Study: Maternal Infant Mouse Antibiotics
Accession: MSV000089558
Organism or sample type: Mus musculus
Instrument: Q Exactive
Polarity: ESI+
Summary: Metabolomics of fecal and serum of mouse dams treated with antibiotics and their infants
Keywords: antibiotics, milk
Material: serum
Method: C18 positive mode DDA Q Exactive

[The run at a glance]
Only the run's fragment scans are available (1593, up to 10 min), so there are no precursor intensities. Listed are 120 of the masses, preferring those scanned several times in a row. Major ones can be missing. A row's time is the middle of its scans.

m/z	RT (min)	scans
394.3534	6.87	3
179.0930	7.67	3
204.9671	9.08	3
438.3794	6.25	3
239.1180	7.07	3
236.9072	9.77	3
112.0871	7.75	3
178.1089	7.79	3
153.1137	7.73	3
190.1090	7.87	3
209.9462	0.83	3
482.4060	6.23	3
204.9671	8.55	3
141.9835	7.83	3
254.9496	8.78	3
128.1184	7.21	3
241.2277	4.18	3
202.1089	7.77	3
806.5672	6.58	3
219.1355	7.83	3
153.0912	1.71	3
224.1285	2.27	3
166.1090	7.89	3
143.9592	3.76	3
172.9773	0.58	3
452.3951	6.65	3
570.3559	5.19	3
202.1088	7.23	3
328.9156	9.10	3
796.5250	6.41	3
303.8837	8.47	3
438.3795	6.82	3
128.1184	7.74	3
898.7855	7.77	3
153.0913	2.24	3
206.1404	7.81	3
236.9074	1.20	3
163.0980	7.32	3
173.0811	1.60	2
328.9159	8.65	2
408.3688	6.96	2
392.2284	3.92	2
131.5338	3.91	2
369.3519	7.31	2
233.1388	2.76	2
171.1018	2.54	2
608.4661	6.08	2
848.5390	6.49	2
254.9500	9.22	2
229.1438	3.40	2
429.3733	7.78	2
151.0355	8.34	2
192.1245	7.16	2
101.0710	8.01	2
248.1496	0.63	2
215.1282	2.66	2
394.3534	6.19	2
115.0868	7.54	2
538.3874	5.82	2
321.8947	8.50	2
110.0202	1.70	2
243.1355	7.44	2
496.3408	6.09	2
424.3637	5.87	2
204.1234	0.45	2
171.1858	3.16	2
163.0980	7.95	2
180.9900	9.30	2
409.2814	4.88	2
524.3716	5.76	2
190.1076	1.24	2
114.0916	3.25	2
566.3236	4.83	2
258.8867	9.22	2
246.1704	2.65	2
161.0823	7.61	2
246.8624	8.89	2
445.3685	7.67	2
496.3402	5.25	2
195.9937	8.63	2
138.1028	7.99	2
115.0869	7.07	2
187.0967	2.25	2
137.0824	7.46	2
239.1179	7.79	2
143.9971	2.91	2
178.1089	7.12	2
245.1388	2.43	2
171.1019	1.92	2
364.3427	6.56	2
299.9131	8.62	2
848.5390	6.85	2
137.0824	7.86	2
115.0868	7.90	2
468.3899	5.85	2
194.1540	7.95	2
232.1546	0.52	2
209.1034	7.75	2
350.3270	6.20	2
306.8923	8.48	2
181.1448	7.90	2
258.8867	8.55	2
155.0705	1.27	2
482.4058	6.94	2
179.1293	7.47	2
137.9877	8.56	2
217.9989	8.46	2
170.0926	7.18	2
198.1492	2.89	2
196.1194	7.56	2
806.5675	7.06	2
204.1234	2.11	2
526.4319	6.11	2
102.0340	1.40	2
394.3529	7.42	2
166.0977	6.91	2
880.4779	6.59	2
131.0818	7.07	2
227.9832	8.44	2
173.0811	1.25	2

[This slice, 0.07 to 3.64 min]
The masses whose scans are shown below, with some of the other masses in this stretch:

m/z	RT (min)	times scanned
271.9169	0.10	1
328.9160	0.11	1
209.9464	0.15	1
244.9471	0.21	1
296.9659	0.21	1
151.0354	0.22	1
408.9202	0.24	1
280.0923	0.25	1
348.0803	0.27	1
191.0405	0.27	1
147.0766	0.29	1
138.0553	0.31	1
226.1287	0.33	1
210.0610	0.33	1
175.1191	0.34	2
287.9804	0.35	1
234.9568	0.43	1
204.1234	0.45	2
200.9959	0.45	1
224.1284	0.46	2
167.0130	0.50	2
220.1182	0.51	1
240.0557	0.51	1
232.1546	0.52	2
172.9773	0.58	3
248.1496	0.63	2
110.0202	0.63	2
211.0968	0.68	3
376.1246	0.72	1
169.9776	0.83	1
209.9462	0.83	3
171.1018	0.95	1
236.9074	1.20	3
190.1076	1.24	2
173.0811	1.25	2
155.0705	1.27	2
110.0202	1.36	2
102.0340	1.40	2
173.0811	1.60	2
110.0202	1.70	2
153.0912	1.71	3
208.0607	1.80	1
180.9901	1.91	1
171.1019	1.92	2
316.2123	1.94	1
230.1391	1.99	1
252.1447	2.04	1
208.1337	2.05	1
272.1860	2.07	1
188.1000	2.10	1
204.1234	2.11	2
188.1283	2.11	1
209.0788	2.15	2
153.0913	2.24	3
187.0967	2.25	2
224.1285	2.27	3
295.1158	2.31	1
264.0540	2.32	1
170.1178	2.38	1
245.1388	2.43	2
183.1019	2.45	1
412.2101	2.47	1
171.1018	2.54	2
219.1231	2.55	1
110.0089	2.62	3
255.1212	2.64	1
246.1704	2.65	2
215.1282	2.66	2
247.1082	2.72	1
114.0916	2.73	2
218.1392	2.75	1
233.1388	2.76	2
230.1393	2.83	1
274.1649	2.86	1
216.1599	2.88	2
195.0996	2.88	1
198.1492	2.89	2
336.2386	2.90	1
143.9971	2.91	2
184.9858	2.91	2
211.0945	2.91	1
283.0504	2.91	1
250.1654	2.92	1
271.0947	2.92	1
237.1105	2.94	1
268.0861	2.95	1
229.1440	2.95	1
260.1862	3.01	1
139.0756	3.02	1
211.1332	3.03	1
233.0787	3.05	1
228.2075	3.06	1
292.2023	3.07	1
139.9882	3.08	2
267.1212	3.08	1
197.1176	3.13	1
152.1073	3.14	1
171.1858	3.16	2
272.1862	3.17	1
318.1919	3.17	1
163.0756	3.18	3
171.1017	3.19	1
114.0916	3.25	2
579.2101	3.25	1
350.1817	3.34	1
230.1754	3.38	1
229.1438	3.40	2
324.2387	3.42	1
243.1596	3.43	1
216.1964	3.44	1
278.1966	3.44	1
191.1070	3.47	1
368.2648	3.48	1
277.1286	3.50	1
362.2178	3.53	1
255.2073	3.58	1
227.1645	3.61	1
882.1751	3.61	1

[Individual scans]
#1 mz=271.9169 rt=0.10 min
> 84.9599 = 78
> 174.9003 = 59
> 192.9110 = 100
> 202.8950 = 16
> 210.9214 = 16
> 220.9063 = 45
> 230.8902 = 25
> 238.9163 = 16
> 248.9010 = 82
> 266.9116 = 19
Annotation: Reads as inorganic or metal-containing ion.

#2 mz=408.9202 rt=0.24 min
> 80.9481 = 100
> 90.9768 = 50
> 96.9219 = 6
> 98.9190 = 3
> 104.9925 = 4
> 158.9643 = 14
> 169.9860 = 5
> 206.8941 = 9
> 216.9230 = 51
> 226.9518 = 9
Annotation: Reads as inorganic or metal-containing ion.

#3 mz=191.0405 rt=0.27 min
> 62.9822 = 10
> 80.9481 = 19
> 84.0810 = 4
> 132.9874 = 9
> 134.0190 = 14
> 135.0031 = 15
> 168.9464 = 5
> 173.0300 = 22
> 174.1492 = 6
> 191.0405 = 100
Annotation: Neutral losses: H2O to 173.0300. No formula scored well. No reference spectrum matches.

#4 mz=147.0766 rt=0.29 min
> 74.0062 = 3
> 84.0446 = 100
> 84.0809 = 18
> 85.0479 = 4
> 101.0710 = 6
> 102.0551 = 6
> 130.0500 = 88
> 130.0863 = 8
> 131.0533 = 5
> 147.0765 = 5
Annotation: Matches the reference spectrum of Glutamine. Formula C5H10N2O3, ion [M+H]+, structure N=C(O)CCC(N)C(=O)O.
Annotated peaks:
  147.0765: C5H11N2O3+ (precursor)
  130.0500: C5H8NO3+ loss of NH3
  102.0551: C4H8NO2+ loss of CH3NO
  101.0710: C4H9N2O+ loss of CH2O2
  84.0446: C4H6NO+ loss of CH5NO2

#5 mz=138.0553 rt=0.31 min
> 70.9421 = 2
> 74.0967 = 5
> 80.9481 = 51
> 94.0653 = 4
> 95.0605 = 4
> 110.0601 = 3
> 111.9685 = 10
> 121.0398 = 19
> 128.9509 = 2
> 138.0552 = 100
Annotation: Tentative composition C7H8NO2+.

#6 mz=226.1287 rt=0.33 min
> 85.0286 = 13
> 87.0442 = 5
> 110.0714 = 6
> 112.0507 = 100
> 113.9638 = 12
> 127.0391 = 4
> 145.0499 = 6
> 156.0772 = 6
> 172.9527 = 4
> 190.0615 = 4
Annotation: Composition C8H20NO6+; not identified further. A better scan would help confirm this.

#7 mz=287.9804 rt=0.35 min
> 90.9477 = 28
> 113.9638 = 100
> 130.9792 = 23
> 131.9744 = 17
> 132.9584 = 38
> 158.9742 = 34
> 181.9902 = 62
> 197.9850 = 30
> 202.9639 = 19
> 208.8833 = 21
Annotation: Reads as inorganic or metal-containing ion.

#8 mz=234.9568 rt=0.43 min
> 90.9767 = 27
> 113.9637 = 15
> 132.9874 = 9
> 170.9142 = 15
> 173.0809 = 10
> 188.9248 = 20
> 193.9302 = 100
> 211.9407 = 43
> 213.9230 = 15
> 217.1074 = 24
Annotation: Reads as inorganic or metal-containing ion.

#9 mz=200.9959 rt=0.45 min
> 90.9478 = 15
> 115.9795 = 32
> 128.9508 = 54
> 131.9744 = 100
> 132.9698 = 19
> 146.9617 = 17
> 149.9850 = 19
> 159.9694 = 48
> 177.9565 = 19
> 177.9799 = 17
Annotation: Reads as inorganic or metal-containing ion.

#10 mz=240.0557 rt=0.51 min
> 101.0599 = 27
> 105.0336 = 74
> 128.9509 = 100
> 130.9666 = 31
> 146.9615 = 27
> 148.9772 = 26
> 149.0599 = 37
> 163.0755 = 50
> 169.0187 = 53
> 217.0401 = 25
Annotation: Reads as iron adduct ion (FeC9H16N2O2+).

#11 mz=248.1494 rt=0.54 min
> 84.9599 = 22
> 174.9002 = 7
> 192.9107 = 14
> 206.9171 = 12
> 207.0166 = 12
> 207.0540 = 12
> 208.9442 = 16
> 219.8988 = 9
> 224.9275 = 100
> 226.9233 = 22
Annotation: Composition C11H22NO5+; not identified further. A better scan would help confirm this. Much of the strong signal is not assigned to this ion.

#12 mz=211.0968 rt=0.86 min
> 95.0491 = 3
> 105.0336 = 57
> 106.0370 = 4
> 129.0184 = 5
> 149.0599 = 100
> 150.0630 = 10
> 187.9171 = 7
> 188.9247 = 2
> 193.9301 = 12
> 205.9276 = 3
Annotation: Likely 2-(2-Hydroxyethoxy)ethyl benzoate, O=C(OCCOCCO)c1ccccc1 (C11H14O4, [M+H]+). A better scan would help confirm this.
Annotated peaks:
  149.0599: C9H9O2+ loss of C2H6O2
  129.0184: C5H5O4+ loss of C6H10
  105.0336: C7H5O+ benzoyl
Ranked candidates for C11H14O4 [M+H]+:
  71% 2-(2-Hydroxyethoxy)ethyl benzoate, O=C(OCCOCCO)c1ccccc1
  29% something else

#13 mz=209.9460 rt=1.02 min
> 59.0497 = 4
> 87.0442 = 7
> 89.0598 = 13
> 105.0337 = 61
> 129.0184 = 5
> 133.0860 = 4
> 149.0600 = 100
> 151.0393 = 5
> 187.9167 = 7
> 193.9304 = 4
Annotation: No formula scored well. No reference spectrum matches.

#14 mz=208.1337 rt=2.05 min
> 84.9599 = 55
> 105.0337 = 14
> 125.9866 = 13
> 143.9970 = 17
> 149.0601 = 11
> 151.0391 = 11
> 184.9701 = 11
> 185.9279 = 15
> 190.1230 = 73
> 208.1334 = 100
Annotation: Tentative composition C12H18NO2+.

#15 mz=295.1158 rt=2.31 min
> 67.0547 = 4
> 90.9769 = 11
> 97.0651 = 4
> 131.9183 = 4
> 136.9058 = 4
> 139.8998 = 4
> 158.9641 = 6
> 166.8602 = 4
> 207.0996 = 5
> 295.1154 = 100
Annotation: Composition C13H20NaO6+; not identified further. A better scan would help confirm this.

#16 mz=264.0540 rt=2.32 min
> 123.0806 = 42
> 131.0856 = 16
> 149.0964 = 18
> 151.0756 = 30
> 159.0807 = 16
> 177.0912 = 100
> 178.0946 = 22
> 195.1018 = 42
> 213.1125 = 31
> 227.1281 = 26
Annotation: Tentative composition C9H14NO6S+. Another ion of the same compound would help confirm this. Much of the strong signal is not assigned to this ion.

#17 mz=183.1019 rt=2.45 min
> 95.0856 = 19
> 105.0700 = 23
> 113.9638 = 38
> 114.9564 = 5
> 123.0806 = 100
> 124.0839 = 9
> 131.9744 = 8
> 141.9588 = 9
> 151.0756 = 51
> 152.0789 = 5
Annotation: Ion C10H15O3+, likely [M+H]+ of C10H14O3; structure open.
Annotated peaks:
  151.0756: C9H11O2+ loss of CH4O
  123.0806: C8H11O+ loss of C2H4O2
  105.0700: C8H9+ loss of C2H6O3
  95.0856: C7H11+ loss of C3H4O3

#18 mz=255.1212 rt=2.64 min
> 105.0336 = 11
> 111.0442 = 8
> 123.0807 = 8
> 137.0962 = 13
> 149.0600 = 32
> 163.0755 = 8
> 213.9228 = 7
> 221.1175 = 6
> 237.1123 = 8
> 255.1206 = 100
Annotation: Tentative composition C11H20NaO5+. Another ion of the same compound would help confirm this.
Annotated peaks:
  255.1206: C11H20NaO5+ (precursor)
  163.0755: C10H11O2+
  149.0600: C9H9O2+
  137.0962: C9H13O+
  123.0807: C8H11O+
  111.0442: C6H7O2+
  105.0336: C7H5O+

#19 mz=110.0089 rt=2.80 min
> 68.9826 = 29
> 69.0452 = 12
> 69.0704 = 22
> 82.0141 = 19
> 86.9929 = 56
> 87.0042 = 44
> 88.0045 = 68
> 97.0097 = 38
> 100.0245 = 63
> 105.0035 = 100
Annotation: Reads as magnesium adduct ion (MgC3H4NO2+).

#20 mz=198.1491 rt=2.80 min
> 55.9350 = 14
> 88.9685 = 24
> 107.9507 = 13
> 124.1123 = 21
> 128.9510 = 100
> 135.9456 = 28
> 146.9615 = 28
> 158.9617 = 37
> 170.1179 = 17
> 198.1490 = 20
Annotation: Tentative composition C11H20NO2+. Much of the strong signal is not assigned to this ion.

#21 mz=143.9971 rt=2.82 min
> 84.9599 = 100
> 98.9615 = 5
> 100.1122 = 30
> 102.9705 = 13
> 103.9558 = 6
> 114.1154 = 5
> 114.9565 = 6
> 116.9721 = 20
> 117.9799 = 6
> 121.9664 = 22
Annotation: Reads as inorganic or metal-containing ion.

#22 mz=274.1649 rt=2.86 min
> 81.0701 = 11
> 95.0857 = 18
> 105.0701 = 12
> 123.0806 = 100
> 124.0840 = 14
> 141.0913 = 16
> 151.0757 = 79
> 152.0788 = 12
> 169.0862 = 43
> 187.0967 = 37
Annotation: Ion C13H24NO5+, likely [M+NH4]+ of C13H20O5; structure open. A better scan would help confirm this.
Annotated peaks:
  187.0967: C9H15O4+ loss of C4H9NO
  169.0862: C9H13O3+ loss of C4H11NO2
  141.0913: C8H13O2+ loss of C5H11NO3
  123.0806: C8H11O+ loss of C5H13NO4
  105.0701: C8H9+
  95.0857: C7H11+ loss of C6H13NO5
  81.0701: C6H9+ loss of C7H15NO5
Ranked candidates for C13H20O5 [M+NH4]+:
  26% CC1CC(C)(C2OC(=O)C(C)C(O)C2C)OC1=O
  6% CC(=O)C1(C)CC2(O)CC(C)(C(C)=O)OC2(C)O1
  68% something else

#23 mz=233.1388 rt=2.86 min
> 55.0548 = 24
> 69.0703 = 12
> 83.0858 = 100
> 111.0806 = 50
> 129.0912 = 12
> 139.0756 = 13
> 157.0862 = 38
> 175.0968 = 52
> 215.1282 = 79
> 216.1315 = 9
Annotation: [M+H]+ of C11H20O5; a weak lead is 8-(3-hydroxypropoxy)-8-oxooctanoic acid, O=C(O)CCCCCCC(=O)OCCCO or something close to it.
Annotated peaks:
  215.1282: C11H19O4+ loss of H2O
  175.0968: C8H15O4+ loss of C3H6O
  157.0862: C8H13O3+ loss of C3H8O2
  139.0756: C8H11O2+
  129.0912: C7H13O2+ loss of C4H8O3
  111.0806: C7H11O+ loss of C4H10O4
  83.0858: C6H11+ loss of C5H10O5
  69.0703: C5H9+ loss of C6H12O5
  55.0548: C4H7+ loss of C7H14O5
Ranked candidates for C11H20O5 [M+H]+:
  38% 8-(3-hydroxypropoxy)-8-oxooctanoic acid, O=C(O)CCCCCCC(=O)OCCCO
  4% CC(O)COC(=O)CCCCCCC(=O)O (in silico)
  58% something else

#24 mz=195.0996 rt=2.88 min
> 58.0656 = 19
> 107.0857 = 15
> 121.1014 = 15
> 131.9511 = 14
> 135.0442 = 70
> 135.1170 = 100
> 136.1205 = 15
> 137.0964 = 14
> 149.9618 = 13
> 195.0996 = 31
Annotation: Tentative composition C9H16NaO3+. Much of the strong signal is not assigned to this ion.

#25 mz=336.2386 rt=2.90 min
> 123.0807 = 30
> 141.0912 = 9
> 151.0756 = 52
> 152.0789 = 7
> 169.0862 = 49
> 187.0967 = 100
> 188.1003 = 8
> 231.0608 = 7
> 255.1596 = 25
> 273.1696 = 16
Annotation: Ion C16H34NO6+, likely [M+NH4]+ of C16H30O6; structure open.
Annotated peaks:
  273.1696: C14H25O5+
  255.1596: C14H23O4+
  169.0862: C9H13O3+
  151.0756: C9H11O2+
  141.0912: C8H13O2+
  123.0807: C8H11O+

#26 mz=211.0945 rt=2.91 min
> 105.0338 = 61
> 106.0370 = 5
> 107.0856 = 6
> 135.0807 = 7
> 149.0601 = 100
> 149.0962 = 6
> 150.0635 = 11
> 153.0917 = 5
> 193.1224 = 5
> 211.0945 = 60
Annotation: Composition C9H16NaO4+; not identified further. Another ion of the same compound would help confirm this.

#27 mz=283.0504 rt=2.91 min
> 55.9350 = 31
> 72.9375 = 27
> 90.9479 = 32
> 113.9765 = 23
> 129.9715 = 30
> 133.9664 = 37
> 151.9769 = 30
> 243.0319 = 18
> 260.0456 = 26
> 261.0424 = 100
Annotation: Reads as inorganic or metal-containing ion.

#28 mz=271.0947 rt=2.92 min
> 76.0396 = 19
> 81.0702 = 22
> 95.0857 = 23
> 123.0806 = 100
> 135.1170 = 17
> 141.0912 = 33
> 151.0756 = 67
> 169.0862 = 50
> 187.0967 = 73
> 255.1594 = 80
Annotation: Tentative composition C14H16NaO4+. Another ion of the same compound would help confirm this.
Annotated peaks:
  169.0862: C9H13O3+ loss of C5H3NaO
  151.0756: C9H11O2+ loss of C5H5NaO2
  141.0912: C8H13O2+ loss of C6H3NaO2
  135.1170: C10H15+ loss of C4HNaO4
  123.0806: C8H11O+ loss of C6H5NaO3
  95.0857: C7H11+ loss of C7H5NaO4
  81.0702: C6H9+ loss of C8H7NaO4

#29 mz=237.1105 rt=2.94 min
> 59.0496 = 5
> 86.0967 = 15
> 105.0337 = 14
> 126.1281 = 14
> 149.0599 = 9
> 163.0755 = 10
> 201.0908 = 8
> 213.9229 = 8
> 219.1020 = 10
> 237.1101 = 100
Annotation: Low-mass fragments fit 86.0967 C5H12N+, 59.0496 C3H7O+. No formula scored well. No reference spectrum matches.

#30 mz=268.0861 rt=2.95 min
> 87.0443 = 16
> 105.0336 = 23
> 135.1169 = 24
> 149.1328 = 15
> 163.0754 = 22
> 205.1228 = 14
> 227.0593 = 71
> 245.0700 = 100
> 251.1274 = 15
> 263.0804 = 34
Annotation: Low-mass fragments fit 135.1169 C10H15+, 87.0443 C4H7O2+. No formula scored well. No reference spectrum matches.

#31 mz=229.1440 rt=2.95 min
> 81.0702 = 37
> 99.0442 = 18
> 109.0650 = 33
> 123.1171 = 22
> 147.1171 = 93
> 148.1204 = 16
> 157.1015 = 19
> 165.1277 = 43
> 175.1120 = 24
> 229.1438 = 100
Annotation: A weak lead: FA 12:2;O2, C12H20O4, [M+H]+.
Annotated peaks:
  229.1438: C12H21O4+ (precursor)
  175.1120: C12H15O+ loss of 3 H2O
  165.1277: C11H17O+ loss of CH2O2 + H2O
  157.1015: C12H13+
  147.1171: C11H15+
  123.1171: C9H15+ loss of C3H6O4
  109.0650: C7H9O+ loss of C5H12O3
  99.0442: C5H7O2+ loss of C7H14O2
  81.0702: C6H9+ loss of C6H12O4

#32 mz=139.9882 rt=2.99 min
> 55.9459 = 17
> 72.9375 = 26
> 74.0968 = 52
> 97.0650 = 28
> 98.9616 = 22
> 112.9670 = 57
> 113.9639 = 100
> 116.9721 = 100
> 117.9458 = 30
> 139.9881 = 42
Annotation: Reads as inorganic or metal-containing ion.

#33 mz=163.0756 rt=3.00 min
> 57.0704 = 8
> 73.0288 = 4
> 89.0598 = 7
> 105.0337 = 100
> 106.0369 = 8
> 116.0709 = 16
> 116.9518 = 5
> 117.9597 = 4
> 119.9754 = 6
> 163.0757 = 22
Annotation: Composition C10H11O2+; not identified further. A better scan would help confirm this.
Annotated peaks:
  163.0757: C10H11O2+ (precursor)
  105.0337: C7H5O+ loss of C3H6O
  73.0288: C3H5O2+ loss of C7H6
Ranked candidates for C10H10O2 [M+H]+:
  35% Benzoylacetone, CC(=O)CC(=O)c1ccccc1
  16% Allyl benzoate, C=CCOC(=O)c1ccccc1
  49% something else

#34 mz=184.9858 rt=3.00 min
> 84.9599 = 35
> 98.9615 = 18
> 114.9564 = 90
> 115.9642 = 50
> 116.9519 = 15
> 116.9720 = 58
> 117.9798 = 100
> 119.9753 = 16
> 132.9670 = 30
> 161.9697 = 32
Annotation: Reads as inorganic or metal-containing ion.

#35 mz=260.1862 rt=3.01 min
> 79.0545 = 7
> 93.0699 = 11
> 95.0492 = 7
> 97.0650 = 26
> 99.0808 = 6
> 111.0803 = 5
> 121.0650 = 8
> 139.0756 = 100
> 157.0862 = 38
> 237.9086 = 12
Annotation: Ion C13H26NO4+, likely [M+NH4]+ of C13H22O4; structure open.
Annotated peaks:
  157.0862: C8H13O3+ loss of C5H13NO
  139.0756: C8H11O2+
  121.0650: C8H9O+
  111.0803: C7H11O+ loss of C6H15NO3
  99.0808: C6H11O+ loss of C7H15NO3
  97.0650: C6H9O+ loss of C7H17NO3
  95.0492: C6H7O+
  93.0699: C7H9+
  79.0545: C6H7+

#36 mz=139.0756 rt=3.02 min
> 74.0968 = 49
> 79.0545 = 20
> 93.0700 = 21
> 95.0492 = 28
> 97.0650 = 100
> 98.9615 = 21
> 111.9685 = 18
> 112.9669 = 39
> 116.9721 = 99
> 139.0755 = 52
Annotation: Composition C8H11O2+; not identified further. Much of the strong signal is not assigned to this ion.

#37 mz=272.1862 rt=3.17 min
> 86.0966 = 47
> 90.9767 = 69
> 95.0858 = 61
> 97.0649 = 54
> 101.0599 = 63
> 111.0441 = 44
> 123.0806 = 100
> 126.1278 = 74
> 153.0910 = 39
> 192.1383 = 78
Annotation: Tentative composition C14H26NO4+.
Annotated peaks:
  192.1383: C12H18NO+
  153.0910: C9H13O2+ loss of C5H13NO2
  126.1278: C8H16N+ loss of C6H10O4
  123.0806: C8H11O+ loss of C6H15NO3
  111.0441: C6H7O2+ loss of C8H19NO2
  101.0599: C5H9O2+ loss of C9H17NO2
  97.0649: C6H9O+ loss of C8H17NO3
  95.0858: C7H11+ loss of C7H15NO4
  86.0966: C5H12N+ loss of C9H14O4

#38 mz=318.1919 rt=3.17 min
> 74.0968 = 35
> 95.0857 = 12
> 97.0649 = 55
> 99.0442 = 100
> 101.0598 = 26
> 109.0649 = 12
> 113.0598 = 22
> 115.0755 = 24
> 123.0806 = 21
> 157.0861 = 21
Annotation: Tentative composition C15H28NO6+.
Annotated peaks:
  157.0861: C8H13O3+ loss of C7H15NO3
  123.0806: C8H11O+ loss of C7H17NO5
  115.0755: C6H11O2+
  113.0598: C6H9O2+
  109.0649: C7H9O+
  101.0598: C5H9O2+
  99.0442: C5H7O2+
  97.0649: C6H9O+
  95.0857: C7H11+

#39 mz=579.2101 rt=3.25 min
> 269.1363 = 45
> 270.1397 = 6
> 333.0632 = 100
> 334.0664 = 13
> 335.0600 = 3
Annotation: Candidate ion formulas, none certain: C24H34F3N4O7S+ 0.09. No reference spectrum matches.

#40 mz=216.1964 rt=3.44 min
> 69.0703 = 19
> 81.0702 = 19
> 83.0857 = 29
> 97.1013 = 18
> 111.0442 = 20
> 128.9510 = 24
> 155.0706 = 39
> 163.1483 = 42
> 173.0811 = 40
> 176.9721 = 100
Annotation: Ion C12H26NO2+, likely [M+NH4]+ of C12H22O2; structure open.

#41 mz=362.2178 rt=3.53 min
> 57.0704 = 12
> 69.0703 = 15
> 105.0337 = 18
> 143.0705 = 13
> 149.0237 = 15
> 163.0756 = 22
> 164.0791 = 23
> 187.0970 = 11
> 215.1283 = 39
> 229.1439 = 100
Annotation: Tentative composition C17H32NO7+. Another ion of the same compound would help confirm this.
Annotated peaks:
  229.1439: C12H21O4+ loss of C5H11NO3
  215.1283: C11H19O4+ loss of C6H13NO3
  187.0970: C9H15O4+ loss of C8H17NO3
  163.0756: C10H11O2+
  149.0237: C8H5O3+
  143.0705: C7H11O3+
  105.0337: C7H5O+
  69.0703: C5H9+
  57.0704: C4H9+

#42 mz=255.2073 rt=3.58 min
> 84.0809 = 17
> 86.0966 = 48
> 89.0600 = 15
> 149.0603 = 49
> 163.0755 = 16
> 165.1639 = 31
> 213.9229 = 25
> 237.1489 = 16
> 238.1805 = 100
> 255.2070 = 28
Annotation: Tentative composition C14H27N2O2+.
Annotated peaks:
  255.2070: C14H27N2O2+ (precursor)
  238.1805: C14H24NO2+ loss of NH3
  165.1639: C12H21+ loss of C2H6N2O2
  86.0966: C5H12N+ loss of C9H15NO2
  84.0809: C5H10N+ loss of C9H17NO2

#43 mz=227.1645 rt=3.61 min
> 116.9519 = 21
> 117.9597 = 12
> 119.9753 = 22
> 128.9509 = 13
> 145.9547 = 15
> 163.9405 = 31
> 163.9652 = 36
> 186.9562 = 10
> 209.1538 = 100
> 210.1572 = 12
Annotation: Composition C13H23O3+; not identified further. A better scan would help confirm this. Much of the strong signal is not assigned to this ion.

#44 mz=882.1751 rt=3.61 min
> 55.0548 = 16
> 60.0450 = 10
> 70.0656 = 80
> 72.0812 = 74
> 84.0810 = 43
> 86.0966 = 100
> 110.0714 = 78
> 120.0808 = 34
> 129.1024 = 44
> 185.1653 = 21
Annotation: Low-mass fragments fit 129.1024 C6H13N2O+, 120.0808 C8H10N+, 110.0714 C5H8N3+, 86.0966 C5H12N+, 84.0810 C5H10N+, 72.0812 C4H10N+, 70.0656 C4H8N+. No formula scored well. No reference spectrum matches.

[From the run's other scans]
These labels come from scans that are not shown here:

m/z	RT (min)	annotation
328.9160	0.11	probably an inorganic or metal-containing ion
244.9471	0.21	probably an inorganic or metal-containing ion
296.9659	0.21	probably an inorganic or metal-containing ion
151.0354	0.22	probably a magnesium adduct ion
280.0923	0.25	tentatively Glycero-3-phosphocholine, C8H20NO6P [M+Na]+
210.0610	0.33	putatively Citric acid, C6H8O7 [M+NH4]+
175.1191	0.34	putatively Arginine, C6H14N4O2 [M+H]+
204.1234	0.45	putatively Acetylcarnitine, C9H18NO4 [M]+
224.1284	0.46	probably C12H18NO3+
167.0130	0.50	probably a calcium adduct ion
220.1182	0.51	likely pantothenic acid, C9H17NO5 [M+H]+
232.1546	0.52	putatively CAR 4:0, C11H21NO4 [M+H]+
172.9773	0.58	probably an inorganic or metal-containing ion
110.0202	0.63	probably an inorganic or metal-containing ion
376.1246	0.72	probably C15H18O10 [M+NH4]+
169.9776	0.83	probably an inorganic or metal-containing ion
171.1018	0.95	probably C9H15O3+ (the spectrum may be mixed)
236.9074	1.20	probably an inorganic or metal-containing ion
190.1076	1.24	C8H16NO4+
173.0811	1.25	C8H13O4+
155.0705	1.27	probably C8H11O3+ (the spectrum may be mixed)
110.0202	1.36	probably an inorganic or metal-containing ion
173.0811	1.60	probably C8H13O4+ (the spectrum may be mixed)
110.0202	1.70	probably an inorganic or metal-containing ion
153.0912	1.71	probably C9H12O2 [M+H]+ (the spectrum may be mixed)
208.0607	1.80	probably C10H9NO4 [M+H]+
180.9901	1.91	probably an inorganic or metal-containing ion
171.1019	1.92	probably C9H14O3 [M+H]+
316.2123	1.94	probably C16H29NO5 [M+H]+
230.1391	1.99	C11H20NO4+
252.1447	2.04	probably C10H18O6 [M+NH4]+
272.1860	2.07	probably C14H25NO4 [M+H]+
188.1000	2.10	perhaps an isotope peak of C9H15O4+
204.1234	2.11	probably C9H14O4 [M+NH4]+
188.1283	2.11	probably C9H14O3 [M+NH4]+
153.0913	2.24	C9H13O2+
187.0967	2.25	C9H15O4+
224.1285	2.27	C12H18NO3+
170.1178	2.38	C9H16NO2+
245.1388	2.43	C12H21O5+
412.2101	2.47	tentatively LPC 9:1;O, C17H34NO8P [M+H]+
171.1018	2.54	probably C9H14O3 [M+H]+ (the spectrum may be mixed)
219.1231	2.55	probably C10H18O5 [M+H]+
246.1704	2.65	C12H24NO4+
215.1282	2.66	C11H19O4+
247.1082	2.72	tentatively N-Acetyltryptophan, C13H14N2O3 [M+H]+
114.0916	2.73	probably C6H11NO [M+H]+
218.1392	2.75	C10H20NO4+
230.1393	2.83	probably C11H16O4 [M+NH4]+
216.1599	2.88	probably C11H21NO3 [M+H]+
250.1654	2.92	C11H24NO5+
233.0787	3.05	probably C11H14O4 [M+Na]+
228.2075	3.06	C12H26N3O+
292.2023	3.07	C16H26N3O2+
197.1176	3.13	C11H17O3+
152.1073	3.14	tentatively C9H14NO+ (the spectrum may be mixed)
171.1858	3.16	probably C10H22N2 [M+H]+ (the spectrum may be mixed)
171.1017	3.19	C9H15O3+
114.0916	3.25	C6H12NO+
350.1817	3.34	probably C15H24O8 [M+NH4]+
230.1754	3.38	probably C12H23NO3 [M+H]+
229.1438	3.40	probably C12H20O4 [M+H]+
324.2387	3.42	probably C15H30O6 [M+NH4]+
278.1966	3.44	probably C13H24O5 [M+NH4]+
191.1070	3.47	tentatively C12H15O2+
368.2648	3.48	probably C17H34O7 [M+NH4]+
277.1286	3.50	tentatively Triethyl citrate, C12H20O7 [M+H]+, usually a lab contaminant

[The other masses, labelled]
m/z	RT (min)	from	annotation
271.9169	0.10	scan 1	probably an inorganic or metal-containing ion
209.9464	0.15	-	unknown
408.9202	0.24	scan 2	probably an inorganic or metal-containing ion
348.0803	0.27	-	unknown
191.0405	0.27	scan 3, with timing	probably [M+2Na-H]+ of the molecule that gives 147.0766 (putatively Glutamine)
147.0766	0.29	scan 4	putatively Glutamine, C5H10N2O3 [M+H]+
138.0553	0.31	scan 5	tentatively C7H8NO2+
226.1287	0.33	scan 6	probably C8H20NO6+
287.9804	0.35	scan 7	probably an inorganic or metal-containing ion
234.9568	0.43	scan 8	probably an inorganic or metal-containing ion
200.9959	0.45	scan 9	probably an inorganic or metal-containing ion
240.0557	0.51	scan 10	probably an iron adduct ion
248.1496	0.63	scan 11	probably C11H22NO5+ (the spectrum may be mixed)
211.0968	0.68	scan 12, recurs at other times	likely 2-(2-Hydroxyethoxy)ethyl benzoate, C11H14O4 [M+H]+, usually a lab contaminant (perhaps background, or a peak's tail)
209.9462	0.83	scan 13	unknown
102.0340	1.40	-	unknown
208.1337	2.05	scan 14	tentatively C12H18NO2+
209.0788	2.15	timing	probably [M+Na]+ of the molecule that gives 204.1234 (C9H14O4)
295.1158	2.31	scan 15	probably C13H20NaO6+
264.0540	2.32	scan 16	tentatively C9H14NO6S+ (the spectrum may be mixed)
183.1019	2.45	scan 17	probably C10H14O3 [M+H]+
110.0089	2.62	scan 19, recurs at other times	probably a magnesium adduct ion (perhaps background, or a peak's tail)
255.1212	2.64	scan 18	tentatively C11H20NaO5+
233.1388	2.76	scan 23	tentatively 8-(3-hydroxypropoxy)-8-oxooctanoic acid or an isomer, C11H20O5 [M+H]+
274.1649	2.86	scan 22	probably C13H20O5 [M+NH4]+
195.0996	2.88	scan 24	tentatively C9H16NaO3+ (the spectrum may be mixed)
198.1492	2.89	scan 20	tentatively C11H20NO2+ (the spectrum may be mixed)
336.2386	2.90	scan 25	probably C16H30O6 [M+NH4]+
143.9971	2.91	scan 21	probably an inorganic or metal-containing ion
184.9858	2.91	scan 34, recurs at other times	probably an inorganic or metal-containing ion (perhaps background, or a peak's tail)
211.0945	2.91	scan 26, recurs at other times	probably C9H16NaO4+ (perhaps background, or a peak's tail)
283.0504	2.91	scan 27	probably an inorganic or metal-containing ion
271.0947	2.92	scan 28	tentatively C14H16NaO4+
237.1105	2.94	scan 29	unknown
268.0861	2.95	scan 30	unknown
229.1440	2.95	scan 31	tentatively FA 12:2;O2, C12H20O4 [M+H]+
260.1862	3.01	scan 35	probably C13H22O4 [M+NH4]+
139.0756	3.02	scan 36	probably C8H11O2+ (the spectrum may be mixed)
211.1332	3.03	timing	probably [M+H-H2O]+ of the molecule that gives 229.1440 (tentatively FA 12:2;O2)
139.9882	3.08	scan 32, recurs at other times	probably an inorganic or metal-containing ion (perhaps background, or a peak's tail)
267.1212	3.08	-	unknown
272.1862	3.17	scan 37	tentatively C14H26NO4+
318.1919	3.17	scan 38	tentatively C15H28NO6+
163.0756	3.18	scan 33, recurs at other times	probably C10H11O2+ (perhaps background, or a peak's tail)
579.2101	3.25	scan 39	unknown
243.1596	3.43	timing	probably [M+H-H2O]+ of the molecule that gives 278.1966 (C13H24O5)
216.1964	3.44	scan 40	probably C12H22O2 [M+NH4]+
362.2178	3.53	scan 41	tentatively C17H32NO7+
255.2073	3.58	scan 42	tentatively C14H27N2O2+
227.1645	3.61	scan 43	probably C13H23O3+ (the spectrum may be mixed)
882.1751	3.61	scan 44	unknown

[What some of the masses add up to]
- At 0.29 min, 2 masses probably come from one molecule, putatively Glutamine (C5H10N2O3): 147.0766 [M+H]+ and 191.0405 [M+2Na-H]+.
- At 2.11 min, 2 masses probably come from one molecule, C9H14O4: 204.1234 [M+NH4]+ and 209.0788 [M+Na]+.
- At 2.95 min, 2 masses probably come from one molecule, tentatively FA 12:2;O2 (C12H20O4): 229.1440 [M+H]+ and 211.1332 [M+H-H2O]+.
- At 3.44 min, 2 masses probably come from one molecule, C13H24O5: 278.1966 [M+NH4]+ and 243.1596 [M+H-H2O]+.